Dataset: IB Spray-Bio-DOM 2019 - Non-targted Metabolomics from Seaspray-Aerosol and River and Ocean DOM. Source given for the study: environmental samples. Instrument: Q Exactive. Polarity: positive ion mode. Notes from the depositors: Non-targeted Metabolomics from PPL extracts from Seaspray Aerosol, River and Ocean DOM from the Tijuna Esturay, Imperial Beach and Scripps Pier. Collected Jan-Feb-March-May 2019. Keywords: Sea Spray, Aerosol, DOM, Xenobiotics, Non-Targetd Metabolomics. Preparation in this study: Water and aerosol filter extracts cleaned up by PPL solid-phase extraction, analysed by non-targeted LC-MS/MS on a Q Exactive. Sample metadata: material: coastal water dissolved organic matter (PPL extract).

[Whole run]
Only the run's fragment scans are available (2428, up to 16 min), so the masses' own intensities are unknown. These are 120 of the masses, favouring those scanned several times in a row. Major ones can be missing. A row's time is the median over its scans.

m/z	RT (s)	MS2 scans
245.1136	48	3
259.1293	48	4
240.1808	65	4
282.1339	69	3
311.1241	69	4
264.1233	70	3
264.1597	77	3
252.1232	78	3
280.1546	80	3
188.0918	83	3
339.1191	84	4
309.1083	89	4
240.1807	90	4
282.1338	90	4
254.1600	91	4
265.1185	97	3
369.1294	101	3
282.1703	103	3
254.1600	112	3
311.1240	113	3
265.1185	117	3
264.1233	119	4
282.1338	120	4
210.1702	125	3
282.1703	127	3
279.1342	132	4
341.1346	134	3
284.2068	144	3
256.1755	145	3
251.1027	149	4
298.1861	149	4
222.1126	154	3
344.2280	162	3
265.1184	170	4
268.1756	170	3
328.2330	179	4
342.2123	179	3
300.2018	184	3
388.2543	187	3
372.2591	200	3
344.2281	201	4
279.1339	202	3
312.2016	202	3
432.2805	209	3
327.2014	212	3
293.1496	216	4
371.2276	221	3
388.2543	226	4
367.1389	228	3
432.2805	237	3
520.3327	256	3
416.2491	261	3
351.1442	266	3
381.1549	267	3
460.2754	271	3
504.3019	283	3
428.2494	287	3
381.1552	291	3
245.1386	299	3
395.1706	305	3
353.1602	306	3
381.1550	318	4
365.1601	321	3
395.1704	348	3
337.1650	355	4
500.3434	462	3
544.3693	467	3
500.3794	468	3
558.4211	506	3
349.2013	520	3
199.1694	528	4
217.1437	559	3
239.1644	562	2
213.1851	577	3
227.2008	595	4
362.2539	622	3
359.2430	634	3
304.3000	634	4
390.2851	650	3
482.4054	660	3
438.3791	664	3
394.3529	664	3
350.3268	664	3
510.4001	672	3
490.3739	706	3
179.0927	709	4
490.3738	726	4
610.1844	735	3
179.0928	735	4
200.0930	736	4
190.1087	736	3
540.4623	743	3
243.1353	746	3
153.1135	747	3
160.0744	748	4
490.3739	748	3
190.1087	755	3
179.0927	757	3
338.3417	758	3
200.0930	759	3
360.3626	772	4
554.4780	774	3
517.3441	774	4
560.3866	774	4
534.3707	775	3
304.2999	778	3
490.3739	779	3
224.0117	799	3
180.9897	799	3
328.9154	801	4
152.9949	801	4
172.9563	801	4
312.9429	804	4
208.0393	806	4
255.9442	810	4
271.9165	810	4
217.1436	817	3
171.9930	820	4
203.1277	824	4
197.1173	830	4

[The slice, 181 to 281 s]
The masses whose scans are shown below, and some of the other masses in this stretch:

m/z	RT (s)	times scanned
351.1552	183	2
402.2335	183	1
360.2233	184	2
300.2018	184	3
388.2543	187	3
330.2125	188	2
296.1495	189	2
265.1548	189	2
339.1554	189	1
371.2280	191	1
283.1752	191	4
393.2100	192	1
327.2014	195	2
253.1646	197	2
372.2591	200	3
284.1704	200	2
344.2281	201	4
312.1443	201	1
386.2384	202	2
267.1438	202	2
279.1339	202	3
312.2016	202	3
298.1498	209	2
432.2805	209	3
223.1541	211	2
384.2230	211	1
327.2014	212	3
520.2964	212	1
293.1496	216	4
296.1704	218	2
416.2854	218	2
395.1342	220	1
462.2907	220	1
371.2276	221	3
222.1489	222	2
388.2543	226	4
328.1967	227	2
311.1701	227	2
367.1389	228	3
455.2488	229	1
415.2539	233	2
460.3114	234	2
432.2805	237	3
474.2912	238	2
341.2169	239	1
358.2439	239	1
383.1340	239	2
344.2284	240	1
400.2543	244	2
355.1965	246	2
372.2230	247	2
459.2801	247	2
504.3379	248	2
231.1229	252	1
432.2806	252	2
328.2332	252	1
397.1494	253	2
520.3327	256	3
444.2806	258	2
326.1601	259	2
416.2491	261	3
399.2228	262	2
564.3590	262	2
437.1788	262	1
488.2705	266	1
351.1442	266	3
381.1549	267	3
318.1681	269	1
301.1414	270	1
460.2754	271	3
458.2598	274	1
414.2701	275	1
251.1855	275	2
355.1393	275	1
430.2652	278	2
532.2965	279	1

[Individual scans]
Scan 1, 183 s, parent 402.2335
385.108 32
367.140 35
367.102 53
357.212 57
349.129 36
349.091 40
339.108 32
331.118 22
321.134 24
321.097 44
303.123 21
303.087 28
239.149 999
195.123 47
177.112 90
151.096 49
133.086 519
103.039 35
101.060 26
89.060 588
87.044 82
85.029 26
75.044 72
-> Likely formula C16H32O10 ([M+NH4]+, ion C16H36NO10+). Confidence 0.97. Class: Organooxygen compounds.
Peaks: m/z 75.044 C3H7O2+; m/z 87.044 C4H7O2+; m/z 89.060 C4H9O2+; m/z 151.096 C6H15O4+; m/z 177.112 C8H17O4+; m/z 195.123 C8H19O5+; m/z 239.149 C10H23O6+; m/z 357.212 C15H33O9+ loss of CH3NO

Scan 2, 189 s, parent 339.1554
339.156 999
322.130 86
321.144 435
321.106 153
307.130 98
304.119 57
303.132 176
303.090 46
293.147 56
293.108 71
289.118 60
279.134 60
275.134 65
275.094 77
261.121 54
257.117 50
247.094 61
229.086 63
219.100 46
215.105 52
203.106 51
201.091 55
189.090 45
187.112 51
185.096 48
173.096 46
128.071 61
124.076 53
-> Composition C16H23N2O6+; not identified further. Confidence 0.94.
Possible structures for C16H22N2O6 [M+H]+ (probability): 13% Pyriferine b, C=C1CCC(OC)C(=O)C1=C(O)C1(C)NC(=O)CCC(N)C(=O)O1; 87% none of these
Peaks: m/z 124.076 C7H10NO+; m/z 128.071 C6H10NO2+; m/z 173.096 C12H13O+; m/z 185.096 C13H13O+; m/z 187.112 C13H15O+; m/z 189.090 C12H13O2+; m/z 201.091 C13H13O2+; m/z 203.106 C13H15O2+; m/z 229.086 C14H13O3+; m/z 279.134 C14H19N2O4+ loss of C2H4O2; m/z 289.118 C15H17N2O4+; m/z 304.119 C16H18NO5+ loss of H2O + NH3; m/z 307.130 C15H19N2O5+ loss of CH4O; m/z 321.144 C16H21N2O5+ loss of H2O; m/z 322.130 C16H20NO6+ loss of NH3; m/z 339.156 C16H23N2O6+ precursor

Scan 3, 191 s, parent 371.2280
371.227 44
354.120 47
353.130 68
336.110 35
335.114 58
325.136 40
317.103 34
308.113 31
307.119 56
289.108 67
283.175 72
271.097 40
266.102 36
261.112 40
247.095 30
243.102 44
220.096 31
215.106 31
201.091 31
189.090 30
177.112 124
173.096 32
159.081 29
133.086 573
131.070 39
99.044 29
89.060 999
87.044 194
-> Tentatively Octaethylene glycol, OCCOCCOCCOCCOCCOCCOCCOCCO (C16H34O9, [M+H]+). Confidence 0.63.
Possible structures for C16H34O9 [M+H]+ (probability): 63% Octaethylene glycol, OCCOCCOCCOCCOCCOCCOCCOCCO; 37% none of these
Peaks: m/z 87.044 C4H7O2+; m/z 89.060 C4H9O2+; m/z 177.112 C8H17O4+; m/z 283.175 C12H27O7+ loss of C4H8O2; m/z 371.227 C16H35O9+ precursor

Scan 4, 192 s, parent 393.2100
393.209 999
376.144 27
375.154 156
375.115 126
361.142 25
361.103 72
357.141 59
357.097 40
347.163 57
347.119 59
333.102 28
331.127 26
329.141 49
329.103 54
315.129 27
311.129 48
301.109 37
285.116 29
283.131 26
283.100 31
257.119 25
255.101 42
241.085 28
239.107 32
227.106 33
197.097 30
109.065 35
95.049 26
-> Appears at about the same time as scan 3, and together they fit one molecule, C16H34O9, as [M+H]+ there and [M+Na]+ here. So this ion is probably C16H34NaO9+.

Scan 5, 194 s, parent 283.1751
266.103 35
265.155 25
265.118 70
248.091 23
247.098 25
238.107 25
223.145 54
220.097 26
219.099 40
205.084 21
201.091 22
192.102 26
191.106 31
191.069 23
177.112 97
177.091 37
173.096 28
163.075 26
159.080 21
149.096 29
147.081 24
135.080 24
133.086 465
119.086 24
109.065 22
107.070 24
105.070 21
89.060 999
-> Composition C12H27O7+; not identified further. Confidence 1.00. Class: Organooxygen compounds. May be an in-source fragment.
Peaks: m/z 89.060 C4H9O2+; m/z 177.112 C8H17O4+

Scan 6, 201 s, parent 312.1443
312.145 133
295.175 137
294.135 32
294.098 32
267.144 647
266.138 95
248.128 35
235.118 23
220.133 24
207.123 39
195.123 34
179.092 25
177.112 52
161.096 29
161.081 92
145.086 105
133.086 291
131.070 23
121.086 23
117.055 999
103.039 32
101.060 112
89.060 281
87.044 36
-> Composition C15H22NO6+; not identified further. Confidence 1.00.
Peaks: m/z 89.060 C4H9O2+; m/z 101.060 C5H9O2+; m/z 117.055 C5H9O3+; m/z 145.086 C7H13O3+; m/z 161.081 C7H13O4+; m/z 177.112 C8H17O4+; m/z 266.138 C14H20NO4+ loss of CH2O2; m/z 312.145 C15H22NO6+ precursor

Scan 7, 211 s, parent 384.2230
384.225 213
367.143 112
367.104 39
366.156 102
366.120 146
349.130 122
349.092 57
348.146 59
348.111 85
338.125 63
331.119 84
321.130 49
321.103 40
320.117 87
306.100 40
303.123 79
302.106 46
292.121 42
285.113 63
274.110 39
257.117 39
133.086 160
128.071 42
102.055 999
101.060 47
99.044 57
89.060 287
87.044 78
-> Likely formula C16H33NO9 ([M+H]+, ion C16H34NO9+). Confidence 0.85.
Peaks: m/z 87.044 C4H7O2+; m/z 89.060 C4H9O2+; m/z 99.044 C5H7O2+; m/z 101.060 C5H9O2+; m/z 102.055 C4H8NO2+; m/z 128.071 C6H10NO2+; m/z 384.225 C16H34NO9+ precursor

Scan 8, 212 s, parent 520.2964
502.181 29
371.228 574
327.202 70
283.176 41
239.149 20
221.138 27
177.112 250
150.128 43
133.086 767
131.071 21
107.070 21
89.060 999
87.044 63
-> Likely formula C21H42O13 ([M+NH4]+, ion C21H46NO13+). Confidence 0.92.
Possible structures for C21H42O13 [M+NH4]+ (probability): 10% OCCOCCOCCOCCOCCOCCOCCOCCOC1OCC(O)C(O)C1O (in silico); 5% OCCOCCOCCOCCOCCOCCOCCOCCOC1OC(CO)C(O)C1O (in silico); 85% none of these
Peaks: m/z 87.044 C4H7O2+; m/z 89.060 C4H9O2+; m/z 150.128 C10H16N+; m/z 177.112 C8H17O4+; m/z 283.176 C12H27O7+; m/z 327.202 C14H31O8+; m/z 371.228 C16H35O9+

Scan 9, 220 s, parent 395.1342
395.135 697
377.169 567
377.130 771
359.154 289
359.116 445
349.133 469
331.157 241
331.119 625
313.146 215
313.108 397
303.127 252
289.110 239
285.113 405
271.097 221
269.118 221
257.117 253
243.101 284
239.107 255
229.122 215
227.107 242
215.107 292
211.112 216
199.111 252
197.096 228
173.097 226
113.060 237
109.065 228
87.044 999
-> Likely formula C19H22O9 ([M+H]+, ion C19H23O9+). Confidence 0.94.
Peaks: m/z 87.044 C4H7O2+; m/z 109.065 C7H9O+; m/z 113.060 C6H9O2+; m/z 173.097 C12H13O+; m/z 197.096 C14H13O+; m/z 199.111 C14H15O+; m/z 211.112 C15H15O+; m/z 215.107 C14H15O2+; m/z 227.107 C15H15O2+; m/z 229.122 C15H17O2+; m/z 239.107 C16H15O2+; m/z 243.101 C15H15O3+; m/z 257.117 C16H17O3+; m/z 269.118 C17H17O3+; m/z 271.097 C16H15O4+; m/z 285.113 C17H17O4+; m/z 395.135 C19H23O9+ precursor

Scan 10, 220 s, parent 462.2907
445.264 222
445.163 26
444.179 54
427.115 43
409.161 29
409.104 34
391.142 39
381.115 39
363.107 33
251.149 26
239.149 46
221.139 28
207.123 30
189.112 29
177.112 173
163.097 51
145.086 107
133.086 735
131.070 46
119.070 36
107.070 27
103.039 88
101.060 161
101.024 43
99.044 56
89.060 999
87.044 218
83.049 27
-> Likely formula C19H40O11 ([M+NH4]+, ion C19H44NO11+). Confidence 0.98.
Peaks: m/z 87.044 C4H7O2+; m/z 89.060 C4H9O2+; m/z 99.044 C5H7O2+; m/z 101.024 C4H5O3+; m/z 101.060 C5H9O2+; m/z 103.039 C4H7O3+; m/z 131.070 C6H11O3+; m/z 145.086 C7H13O3+; m/z 163.097 C7H15O4+; m/z 177.112 C8H17O4+; m/z 239.149 C10H23O6+; m/z 445.264 C19H41O11+ loss of NH3

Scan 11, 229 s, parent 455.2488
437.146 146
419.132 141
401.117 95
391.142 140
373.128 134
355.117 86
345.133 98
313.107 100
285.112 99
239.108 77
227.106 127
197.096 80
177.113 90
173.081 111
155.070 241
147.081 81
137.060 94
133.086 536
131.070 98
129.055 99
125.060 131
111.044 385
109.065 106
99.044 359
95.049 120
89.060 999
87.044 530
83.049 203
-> Composition C20H39O11+; not identified further. Confidence 0.94.
Peaks: m/z 83.049 C5H7O+; m/z 87.044 C4H7O2+; m/z 89.060 C4H9O2+; m/z 95.049 C6H7O+; m/z 99.044 C5H7O2+; m/z 109.065 C7H9O+; m/z 111.044 C6H7O2+; m/z 125.060 C7H9O2+; m/z 129.055 C6H9O3+; m/z 131.070 C6H11O3+; m/z 137.060 C8H9O2+; m/z 147.081 C10H11O+; m/z 155.070 C8H11O3+; m/z 173.081 C8H13O4+; m/z 177.113 C8H17O4+; m/z 197.096 C14H13O+

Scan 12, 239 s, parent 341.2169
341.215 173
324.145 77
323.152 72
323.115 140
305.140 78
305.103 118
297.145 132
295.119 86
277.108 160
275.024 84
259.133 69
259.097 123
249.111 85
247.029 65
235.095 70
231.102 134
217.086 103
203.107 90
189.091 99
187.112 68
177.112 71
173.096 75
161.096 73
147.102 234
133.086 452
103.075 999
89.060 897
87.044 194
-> [M+H]+ of C15H32O8; a weak lead is COCCOCCOCCOCCOCCOCCOCCO or something close to it. Confidence 0.51.
Possible structures for C15H32O8 [M+H]+ (probability): 39% COCCOCCOCCOCCOCCOCCOCCO; 61% none of these
Peaks: m/z 87.044 C4H7O2+; m/z 89.060 C4H9O2+; m/z 103.075 C5H11O2+; m/z 147.102 C7H15O3+; m/z 161.096 C11H13O+; m/z 173.096 C12H13O+; m/z 177.112 C8H17O4+; m/z 187.112 C13H15O+; m/z 341.215 C15H33O8+ precursor

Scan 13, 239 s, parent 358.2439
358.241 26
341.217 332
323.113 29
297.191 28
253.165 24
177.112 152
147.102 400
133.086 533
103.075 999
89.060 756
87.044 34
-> Elutes with scan 12, and the two masses fit one molecule, C15H32O8, as [M+H]+ there and [M+NH4]+ here. [M+NH4]+ of C15H32O8, probably COCCOCCOCCOCCOCCOCCOCCO. Confidence 0.76. Class: Organooxygen compounds.
Possible structures for C15H32O8 [M+NH4]+ (probability): 76% COCCOCCOCCOCCOCCOCCOCCO; 24% none of these
Peaks: m/z 89.060 C4H9O2+; m/z 103.075 C5H11O2+ (*CCOCCOC); m/z 147.102 C7H15O3+ (*CCOCCOCCOC); m/z 177.112 C8H17O4+; m/z 341.217 C15H33O8+ loss of NH3; m/z 358.241 C15H36NO8+ precursor

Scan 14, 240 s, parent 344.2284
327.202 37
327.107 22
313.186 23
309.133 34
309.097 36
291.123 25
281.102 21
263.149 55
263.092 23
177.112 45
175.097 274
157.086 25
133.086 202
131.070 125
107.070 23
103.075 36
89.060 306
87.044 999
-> Likely formula C14H30O8 ([M+NH4]+, ion C14H34NO8+). Confidence 0.94. Class: Organooxygen compounds.
Possible structures for C14H30O8 [M+NH4]+ (probability): 18% heptaethylene glycol, OCCOCCOCCOCCOCCOCCOCCO; 10% COC(COCCOCCOCCOCCOCCO)OC (in silico); 72% none of these
Peaks: m/z 87.044 C4H7O2+; m/z 89.060 C4H9O2+; m/z 131.070 C6H11O3+; m/z 175.097 C8H15O4+; m/z 177.112 C8H17O4+; m/z 263.149 C12H23O6+

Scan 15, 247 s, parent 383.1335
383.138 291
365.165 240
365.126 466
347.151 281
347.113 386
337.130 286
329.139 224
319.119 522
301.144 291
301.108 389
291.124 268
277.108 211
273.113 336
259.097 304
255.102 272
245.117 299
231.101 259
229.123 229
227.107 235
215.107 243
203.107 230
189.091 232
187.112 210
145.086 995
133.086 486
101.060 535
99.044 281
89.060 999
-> Likely formula C18H22O9 ([M+H]+, ion C18H23O9+). Confidence 0.98.
Peaks: m/z 89.060 C4H9O2+; m/z 99.044 C5H7O2+; m/z 101.060 C5H9O2+; m/z 145.086 C7H13O3+; m/z 187.112 C13H15O+; m/z 189.091 C12H13O2+; m/z 203.107 C13H15O2+; m/z 215.107 C14H15O2+; m/z 227.107 C15H15O2+; m/z 229.123 C15H17O2+; m/z 231.101 C14H15O3+; m/z 245.117 C15H17O3+; m/z 255.102 C16H15O3+; m/z 259.097 C15H15O4+; m/z 273.113 C16H17O4+; m/z 277.108 C15H17O5+; m/z 301.108 C17H17O5+; m/z 319.119 C17H19O6+ loss of CH2O2 + H2O; m/z 347.113 C18H19O7+ loss of 2 H2O; m/z 383.138 C18H23O9+ precursor

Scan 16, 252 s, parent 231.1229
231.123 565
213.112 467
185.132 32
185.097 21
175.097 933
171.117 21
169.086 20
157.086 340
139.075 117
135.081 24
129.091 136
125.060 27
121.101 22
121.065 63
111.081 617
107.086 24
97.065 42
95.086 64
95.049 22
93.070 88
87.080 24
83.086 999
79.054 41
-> Composition C11H19O5+; not identified further. Confidence 0.99.
Possible structures for C11H18O5 [M+H]+ (probability): 24% 8-(oxiran-2-ylmethoxy)-8-oxooctanoic acid, O=C(O)CCCCCCC(=O)OCC1CO1; 3% O=C1CCCCCCC(=O)OC(CO)CO1 (in silico); 73% none of these
Peaks: m/z 79.054 C6H7+; m/z 83.086 C6H11+; m/z 93.070 C7H9+; m/z 95.086 C7H11+; m/z 97.065 C6H9O+; m/z 111.081 C7H11O+; m/z 121.065 C8H9O+; m/z 129.091 C7H13O2+; m/z 139.075 C8H11O2+ loss of C3H8O3; m/z 157.086 C8H13O3+ loss of C3H6O2; m/z 175.097 C8H15O4+ loss of C3H4O; m/z 213.112 C11H17O4+ loss of H2O; m/z 231.123 C11H19O5+ precursor

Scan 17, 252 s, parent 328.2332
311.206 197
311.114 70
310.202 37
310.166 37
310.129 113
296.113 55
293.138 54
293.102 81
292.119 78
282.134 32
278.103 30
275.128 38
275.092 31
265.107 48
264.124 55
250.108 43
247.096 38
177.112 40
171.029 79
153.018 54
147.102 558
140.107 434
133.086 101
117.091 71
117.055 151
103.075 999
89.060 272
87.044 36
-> Composition C14H34NO7+; not identified further. Confidence 1.00. Class: Organooxygen compounds.
Peaks: m/z 89.060 C4H9O2+; m/z 103.075 C5H11O2+; m/z 117.055 C5H9O3+; m/z 117.091 C6H13O2+; m/z 147.102 C7H15O3+; m/z 311.206 C14H31O7+ loss of NH3

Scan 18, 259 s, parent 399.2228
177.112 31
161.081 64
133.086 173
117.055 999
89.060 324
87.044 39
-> Tentatively COC(=O)COCCOCCOCCOCCOCCOCCOCCO (C17H34O10, [M+H]+). Confidence 0.60. Class: Carboxylic acids and derivatives.
Possible structures for C17H34O10 [M+H]+ (probability): 60% COC(=O)COCCOCCOCCOCCOCCOCCOCCO; 5% O=C(O)CCOCCOCCOCCOCCOCCOCCOCCO; 35% none of these
Peaks: m/z 89.060 C4H9O2+; m/z 117.055 C5H9O3+; m/z 161.081 C7H13O4+

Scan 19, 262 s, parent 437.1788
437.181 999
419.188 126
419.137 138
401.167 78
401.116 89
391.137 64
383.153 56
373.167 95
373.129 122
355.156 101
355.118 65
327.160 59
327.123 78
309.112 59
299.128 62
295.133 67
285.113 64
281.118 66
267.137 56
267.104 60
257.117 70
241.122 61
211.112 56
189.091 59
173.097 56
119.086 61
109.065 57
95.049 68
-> Comes out with scan 18, and together they fit one molecule, C17H34O10, as [M+H]+ there and [M+K]+ here. The ion is then C17H34KO10+.

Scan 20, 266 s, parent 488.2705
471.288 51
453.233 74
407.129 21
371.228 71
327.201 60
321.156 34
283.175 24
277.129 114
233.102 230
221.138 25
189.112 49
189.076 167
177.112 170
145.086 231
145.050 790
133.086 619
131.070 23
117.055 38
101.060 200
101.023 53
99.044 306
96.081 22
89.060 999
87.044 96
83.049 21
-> Likely formula C20H38O12 ([M+NH4]+, ion C20H42NO12+). Confidence 0.99.
Possible structures for C20H38O12 [M+NH4]+ (probability): 19% O=C(O)CCC(=O)OCCOCCOCCOCCOCCOCCOCCOCCO (in silico); 81% none of these
Peaks: m/z 87.044 C4H7O2+; m/z 89.060 C4H9O2+; m/z 99.044 C5H7O2+; m/z 101.023 C4H5O3+; m/z 101.060 C5H9O2+; m/z 145.050 C6H9O4+; m/z 145.086 C7H13O3+; m/z 177.112 C8H17O4+; m/z 189.076 C8H13O5+; m/z 189.112 C9H17O4+; m/z 233.102 C10H17O6+; m/z 327.201 C14H31O8+; m/z 371.228 C16H35O9+; m/z 453.233 C20H37O11+ loss of H2O + NH3

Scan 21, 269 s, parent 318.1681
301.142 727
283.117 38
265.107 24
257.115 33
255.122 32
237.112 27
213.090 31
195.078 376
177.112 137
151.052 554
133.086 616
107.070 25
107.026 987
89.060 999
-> Tentatively OCCOCCOCCOCCOCCOCCCl (C12H25ClO6, [M+NH4]+). Confidence 0.56.
Possible structures for C12H25ClO6 [M+NH4]+ (probability): 56% OCCOCCOCCOCCOCCOCCCl; 44% none of these
Peaks: m/z 89.060 C4H9O2+; m/z 107.026 C4H8ClO+; m/z 151.052 C6H12ClO2+; m/z 301.142 C12H26ClO6+ loss of NH3

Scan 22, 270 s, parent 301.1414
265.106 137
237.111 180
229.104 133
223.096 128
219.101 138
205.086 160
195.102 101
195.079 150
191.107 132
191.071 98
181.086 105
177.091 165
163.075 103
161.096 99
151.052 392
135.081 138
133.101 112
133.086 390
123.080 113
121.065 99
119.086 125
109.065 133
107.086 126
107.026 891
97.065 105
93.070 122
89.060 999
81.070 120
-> Elutes with scan 21, and the two masses fit one molecule, C12H25ClO6, as [M+NH4]+ there and [M+H]+ here. From this scan alone: Tentative composition C16H22NaO4+. Confidence 0.54.
Peaks: m/z 81.070 C6H9+; m/z 93.070 C7H9+; m/z 97.065 C6H9O+; m/z 107.086 C8H11+; m/z 109.065 C7H9O+; m/z 119.086 C9H11+; m/z 121.065 C8H9O+; m/z 123.080 C8H11O+; m/z 135.081 C9H11O+; m/z 161.096 C11H13O+; m/z 163.075 C10H11O2+; m/z 177.091 C11H13O2+; m/z 181.086 C10H13O3+; m/z 191.071 C11H11O3+; m/z 191.107 C12H15O2+; m/z 195.079 C12H12NaO+; m/z 195.102 C11H15O3+; m/z 205.086 C12H13O3+ loss of C4H9NaO; m/z 219.101 C13H15O3+ loss of C3H7NaO

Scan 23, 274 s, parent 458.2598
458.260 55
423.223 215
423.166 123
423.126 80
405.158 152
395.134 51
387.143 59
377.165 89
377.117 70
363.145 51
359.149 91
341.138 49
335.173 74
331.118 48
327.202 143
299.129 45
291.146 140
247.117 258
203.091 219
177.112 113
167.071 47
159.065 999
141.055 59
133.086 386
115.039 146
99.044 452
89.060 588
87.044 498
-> Likely formula C19H36O11 ([M+NH4]+, ion C19H40NO11+). Confidence 0.94.
Possible structures for C19H36O11 [M+NH4]+ (probability): 19% O=C(O)CCCC(=O)OCCOCCOCCOCCOCCOCCOCCO (in silico); 81% none of these
Peaks: m/z 87.044 C4H7O2+; m/z 89.060 C4H9O2+; m/z 99.044 C5H7O2+; m/z 115.039 C5H7O3+; m/z 141.055 C7H9O3+; m/z 159.065 C7H11O4+; m/z 167.071 C9H11O3+; m/z 177.112 C8H17O4+; m/z 203.091 C9H15O5+; m/z 247.117 C11H19O6+; m/z 327.202 C14H31O8+; m/z 423.223 C19H35O10+ loss of H2O + NH3; m/z 458.260 C19H40NO11+ precursor

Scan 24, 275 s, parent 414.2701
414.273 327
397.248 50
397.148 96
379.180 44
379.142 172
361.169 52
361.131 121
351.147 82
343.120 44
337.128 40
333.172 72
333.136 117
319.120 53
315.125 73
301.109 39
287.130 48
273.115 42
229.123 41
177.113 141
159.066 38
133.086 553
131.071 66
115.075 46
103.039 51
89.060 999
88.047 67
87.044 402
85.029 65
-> Likely formula C18H36O9 ([M+NH4]+, ion C18H40NO9+). Confidence 0.89.
Possible structures (probability): 13% C=COCCOCCOCCOCCOCCOCCOCCOCCO as [M+NH4]+; 8% NCCOCCOCCOCCOCCOCCOCCOCCOCCO as [M+H]+; 79% none of these
Peaks: m/z 85.029 C4H5O2+; m/z 87.044 C4H7O2+; m/z 89.060 C4H9O2+; m/z 103.039 C4H7O3+; m/z 115.075 C6H11O2+; m/z 131.071 C6H11O3+; m/z 177.113 C8H17O4+; m/z 414.273 C18H40NO9+ precursor

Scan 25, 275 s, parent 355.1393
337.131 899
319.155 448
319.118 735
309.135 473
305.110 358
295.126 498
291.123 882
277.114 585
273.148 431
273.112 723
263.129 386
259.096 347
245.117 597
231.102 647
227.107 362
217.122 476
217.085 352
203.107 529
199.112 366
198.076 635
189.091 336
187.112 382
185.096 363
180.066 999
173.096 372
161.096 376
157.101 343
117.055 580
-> Likely formula C17H22O8 ([M+H]+, ion C17H23O8+). Confidence 0.92.
Peaks: m/z 117.055 C5H9O3+; m/z 157.101 C12H13+; m/z 161.096 C11H13O+; m/z 173.096 C12H13O+; m/z 185.096 C13H13O+; m/z 187.112 C13H15O+; m/z 189.091 C12H13O2+; m/z 199.112 C14H15O+; m/z 203.107 C13H15O2+; m/z 217.122 C14H17O2+; m/z 227.107 C15H15O2+; m/z 231.102 C14H15O3+; m/z 245.117 C15H17O3+; m/z 259.096 C15H15O4+; m/z 263.129 C15H19O4+ loss of C2H4O4; m/z 273.112 C16H17O4+; m/z 291.123 C16H19O5+ loss of CH2O2 + H2O; m/z 319.118 C17H19O6+ loss of 2 H2O

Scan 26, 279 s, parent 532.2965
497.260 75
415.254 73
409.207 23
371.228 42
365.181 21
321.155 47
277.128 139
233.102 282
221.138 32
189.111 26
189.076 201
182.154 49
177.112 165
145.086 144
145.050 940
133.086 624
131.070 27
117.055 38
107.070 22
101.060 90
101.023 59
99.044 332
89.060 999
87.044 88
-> Likely formula C22H42O13 ([M+NH4]+, ion C22H46NO13+). Confidence 0.99.
Possible structures for C22H42O13 [M+NH4]+ (probability): 16% O=C(O)CCC(=O)OCCOCCOCCOCCOCCOCCOCCOCCOCCO (in silico); 84% none of these
Peaks: m/z 87.044 C4H7O2+; m/z 89.060 C4H9O2+; m/z 99.044 C5H7O2+; m/z 101.023 C4H5O3+; m/z 101.060 C5H9O2+; m/z 145.050 C6H9O4+; m/z 145.086 C7H13O3+; m/z 177.112 C8H17O4+; m/z 182.154 C11H20NO+; m/z 189.076 C8H13O5+; m/z 233.102 C10H17O6+; m/z 277.128 C12H21O7+; m/z 371.228 C16H35O9+; m/z 415.254 C18H39O10+; m/z 497.260 C22H41O12+ loss of H2O + NH3

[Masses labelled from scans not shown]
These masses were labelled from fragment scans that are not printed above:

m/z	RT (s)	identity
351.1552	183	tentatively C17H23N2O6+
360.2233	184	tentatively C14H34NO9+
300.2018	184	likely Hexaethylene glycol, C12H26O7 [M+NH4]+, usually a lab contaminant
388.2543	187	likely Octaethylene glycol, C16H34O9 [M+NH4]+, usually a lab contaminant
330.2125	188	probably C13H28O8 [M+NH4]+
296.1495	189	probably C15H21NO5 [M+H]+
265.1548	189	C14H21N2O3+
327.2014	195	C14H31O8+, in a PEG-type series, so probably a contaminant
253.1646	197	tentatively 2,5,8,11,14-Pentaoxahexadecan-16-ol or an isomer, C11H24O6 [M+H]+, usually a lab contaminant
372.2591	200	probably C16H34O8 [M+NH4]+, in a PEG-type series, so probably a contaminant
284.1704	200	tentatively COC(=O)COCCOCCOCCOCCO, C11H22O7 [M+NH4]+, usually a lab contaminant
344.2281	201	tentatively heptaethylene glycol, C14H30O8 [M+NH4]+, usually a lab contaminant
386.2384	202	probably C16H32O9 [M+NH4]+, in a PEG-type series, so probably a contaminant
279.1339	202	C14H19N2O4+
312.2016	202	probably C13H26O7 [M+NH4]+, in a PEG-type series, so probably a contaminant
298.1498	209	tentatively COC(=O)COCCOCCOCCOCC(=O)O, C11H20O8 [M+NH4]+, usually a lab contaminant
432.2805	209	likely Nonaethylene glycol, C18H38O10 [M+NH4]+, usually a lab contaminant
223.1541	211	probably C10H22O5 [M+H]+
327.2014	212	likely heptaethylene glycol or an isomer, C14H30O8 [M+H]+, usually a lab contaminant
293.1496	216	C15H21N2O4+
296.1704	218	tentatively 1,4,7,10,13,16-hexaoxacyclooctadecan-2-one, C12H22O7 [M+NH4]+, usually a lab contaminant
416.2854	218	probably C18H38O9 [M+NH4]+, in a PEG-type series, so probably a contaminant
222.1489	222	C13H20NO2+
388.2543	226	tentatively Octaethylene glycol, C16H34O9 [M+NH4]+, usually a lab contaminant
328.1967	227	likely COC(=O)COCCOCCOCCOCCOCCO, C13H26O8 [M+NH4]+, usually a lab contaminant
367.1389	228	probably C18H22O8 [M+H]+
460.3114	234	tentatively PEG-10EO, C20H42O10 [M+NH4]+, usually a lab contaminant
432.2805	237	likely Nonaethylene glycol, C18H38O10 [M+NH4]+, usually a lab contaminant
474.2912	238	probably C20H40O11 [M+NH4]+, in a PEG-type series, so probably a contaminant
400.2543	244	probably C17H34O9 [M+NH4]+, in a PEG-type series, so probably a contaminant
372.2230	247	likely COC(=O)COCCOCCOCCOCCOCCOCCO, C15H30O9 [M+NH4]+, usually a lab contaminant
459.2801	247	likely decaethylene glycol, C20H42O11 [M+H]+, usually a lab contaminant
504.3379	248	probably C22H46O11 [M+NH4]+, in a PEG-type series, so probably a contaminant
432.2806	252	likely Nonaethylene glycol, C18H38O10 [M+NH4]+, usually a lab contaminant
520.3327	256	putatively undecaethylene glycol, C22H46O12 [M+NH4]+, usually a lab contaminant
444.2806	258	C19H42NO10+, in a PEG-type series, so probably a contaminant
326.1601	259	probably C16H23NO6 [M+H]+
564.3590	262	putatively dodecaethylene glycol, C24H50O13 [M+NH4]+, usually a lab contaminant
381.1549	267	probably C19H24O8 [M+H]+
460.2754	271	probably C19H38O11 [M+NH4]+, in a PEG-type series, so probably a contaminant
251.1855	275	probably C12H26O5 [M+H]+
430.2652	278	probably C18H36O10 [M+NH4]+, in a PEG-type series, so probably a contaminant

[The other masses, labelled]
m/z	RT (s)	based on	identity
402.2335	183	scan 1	probably C16H32O10 [M+NH4]+
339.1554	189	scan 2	C16H23N2O6+
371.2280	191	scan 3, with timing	probably [M+H]+ of the molecule that gives 388.2543 (likely Octaethylene glycol), usually a lab contaminant
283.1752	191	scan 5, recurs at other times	C12H27O7+ (perhaps background, or a peak's tail)
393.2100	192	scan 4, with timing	probably [M+Na]+ of the molecule that gives 388.2543 (likely Octaethylene glycol), usually a lab contaminant
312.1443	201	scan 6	C15H22NO6+
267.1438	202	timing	probably [M+H]+ of the molecule that gives 284.1704 (tentatively COC(=O)COCCOCCOCCOCCO), usually a lab contaminant
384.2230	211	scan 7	probably C16H33NO9 [M+H]+, in a PEG-type series, so probably a contaminant
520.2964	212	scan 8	probably C21H42O13 [M+NH4]+
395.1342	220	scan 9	probably C19H22O9 [M+H]+
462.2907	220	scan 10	probably C19H40O11 [M+NH4]+
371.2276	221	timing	probably [M+H]+ of the molecule that gives 388.2543 (tentatively Octaethylene glycol), usually a lab contaminant
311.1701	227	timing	probably [M+H]+ of the molecule that gives 328.1967 (likely COC(=O)COCCOCCOCCOCCOCCO), usually a lab contaminant
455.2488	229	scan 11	C20H39O11+
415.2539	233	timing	probably [M+H]+ of the molecule that gives 432.2805 (likely Nonaethylene glycol), usually a lab contaminant
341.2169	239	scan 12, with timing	probably [M+H]+ of the molecule that gives 358.2439 (likely COCCOCCOCCOCCOCCOCCOCCO), usually a lab contaminant
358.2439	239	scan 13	likely COCCOCCOCCOCCOCCOCCOCCO, C15H32O8 [M+NH4]+, usually a lab contaminant
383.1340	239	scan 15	probably C18H22O9 [M+H]+
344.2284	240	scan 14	probably C14H30O8 [M+NH4]+, in a PEG-type series, so probably a contaminant
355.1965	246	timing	probably [M+H]+ of the molecule that gives 372.2230 (likely COC(=O)COCCOCCOCCOCCOCCOCCO), usually a lab contaminant
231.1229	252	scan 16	C11H19O5+
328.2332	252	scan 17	C14H34NO7+
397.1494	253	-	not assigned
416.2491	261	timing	probably [M+NH4]+ of the molecule that gives 399.2228 (tentatively COC(=O)COCCOCCOCCOCCOCCOCCOCCO), usually a lab contaminant
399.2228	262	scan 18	tentatively COC(=O)COCCOCCOCCOCCOCCOCCOCCO, C17H34O10 [M+H]+, usually a lab contaminant
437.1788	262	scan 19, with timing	probably [M+K]+ of the molecule that gives 399.2228 (tentatively COC(=O)COCCOCCOCCOCCOCCOCCOCCO), usually a lab contaminant
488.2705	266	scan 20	probably C20H38O12 [M+NH4]+, in a PEG-type series, so probably a contaminant
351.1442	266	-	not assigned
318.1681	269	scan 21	tentatively OCCOCCOCCOCCOCCOCCCl, C12H25ClO6 [M+NH4]+, usually a lab contaminant
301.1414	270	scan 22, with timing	tentatively C16H22NaO4+, though it may just be [M+H]+ of the molecule that gives 318.1681 (tentatively OCCOCCOCCOCCOCCOCCCl), usually a lab contaminant
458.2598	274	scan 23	probably C19H36O11 [M+NH4]+, in a PEG-type series, so probably a contaminant
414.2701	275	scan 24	probably C18H36O9 [M+NH4]+
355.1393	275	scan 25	probably C17H22O8 [M+H]+
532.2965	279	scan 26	probably C22H42O13 [M+NH4]+, in a PEG-type series, so probably a contaminant

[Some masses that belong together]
- At 187 s, 3 masses probably come from one molecule, likely Octaethylene glycol (C16H34O9), usually a lab contaminant: 388.2543 [M+NH4]+, 371.2280 [M+H]+ and 393.2100 [M+Na]+.
- At 200 s, 2 masses probably come from one molecule, tentatively COC(=O)COCCOCCOCCOCCO (C11H22O7), usually a lab contaminant: 284.1704 [M+NH4]+ and 267.1438 [M+H]+.
- At 226 s, 2 masses probably come from one molecule, tentatively Octaethylene glycol (C16H34O9), usually a lab contaminant: 388.2543 [M+NH4]+ and 371.2276 [M+H]+.
- At 227 s, 2 masses probably come from one molecule, likely COC(=O)COCCOCCOCCOCCOCCO (C13H26O8), usually a lab contaminant: 328.1967 [M+NH4]+ and 311.1701 [M+H]+.
- At 237 s, 2 masses probably come from one molecule, likely Nonaethylene glycol (C18H38O10), usually a lab contaminant: 432.2805 [M+NH4]+ and 415.2539 [M+H]+.
- At 239 s, 2 masses probably come from one molecule, likely COCCOCCOCCOCCOCCOCCOCCO (C15H32O8), usually a lab contaminant: 358.2439 [M+NH4]+ and 341.2169 [M+H]+.
- At 247 s, 2 masses probably come from one molecule, likely COC(=O)COCCOCCOCCOCCOCCOCCO (C15H30O9), usually a lab contaminant: 372.2230 [M+NH4]+ and 355.1965 [M+H]+.
- At 262 s, 3 masses probably come from one molecule, tentatively COC(=O)COCCOCCOCCOCCOCCOCCOCCO (C17H34O10), usually a lab contaminant: 399.2228 [M+H]+, 416.2491 [M+NH4]+ and 437.1788 [M+K]+.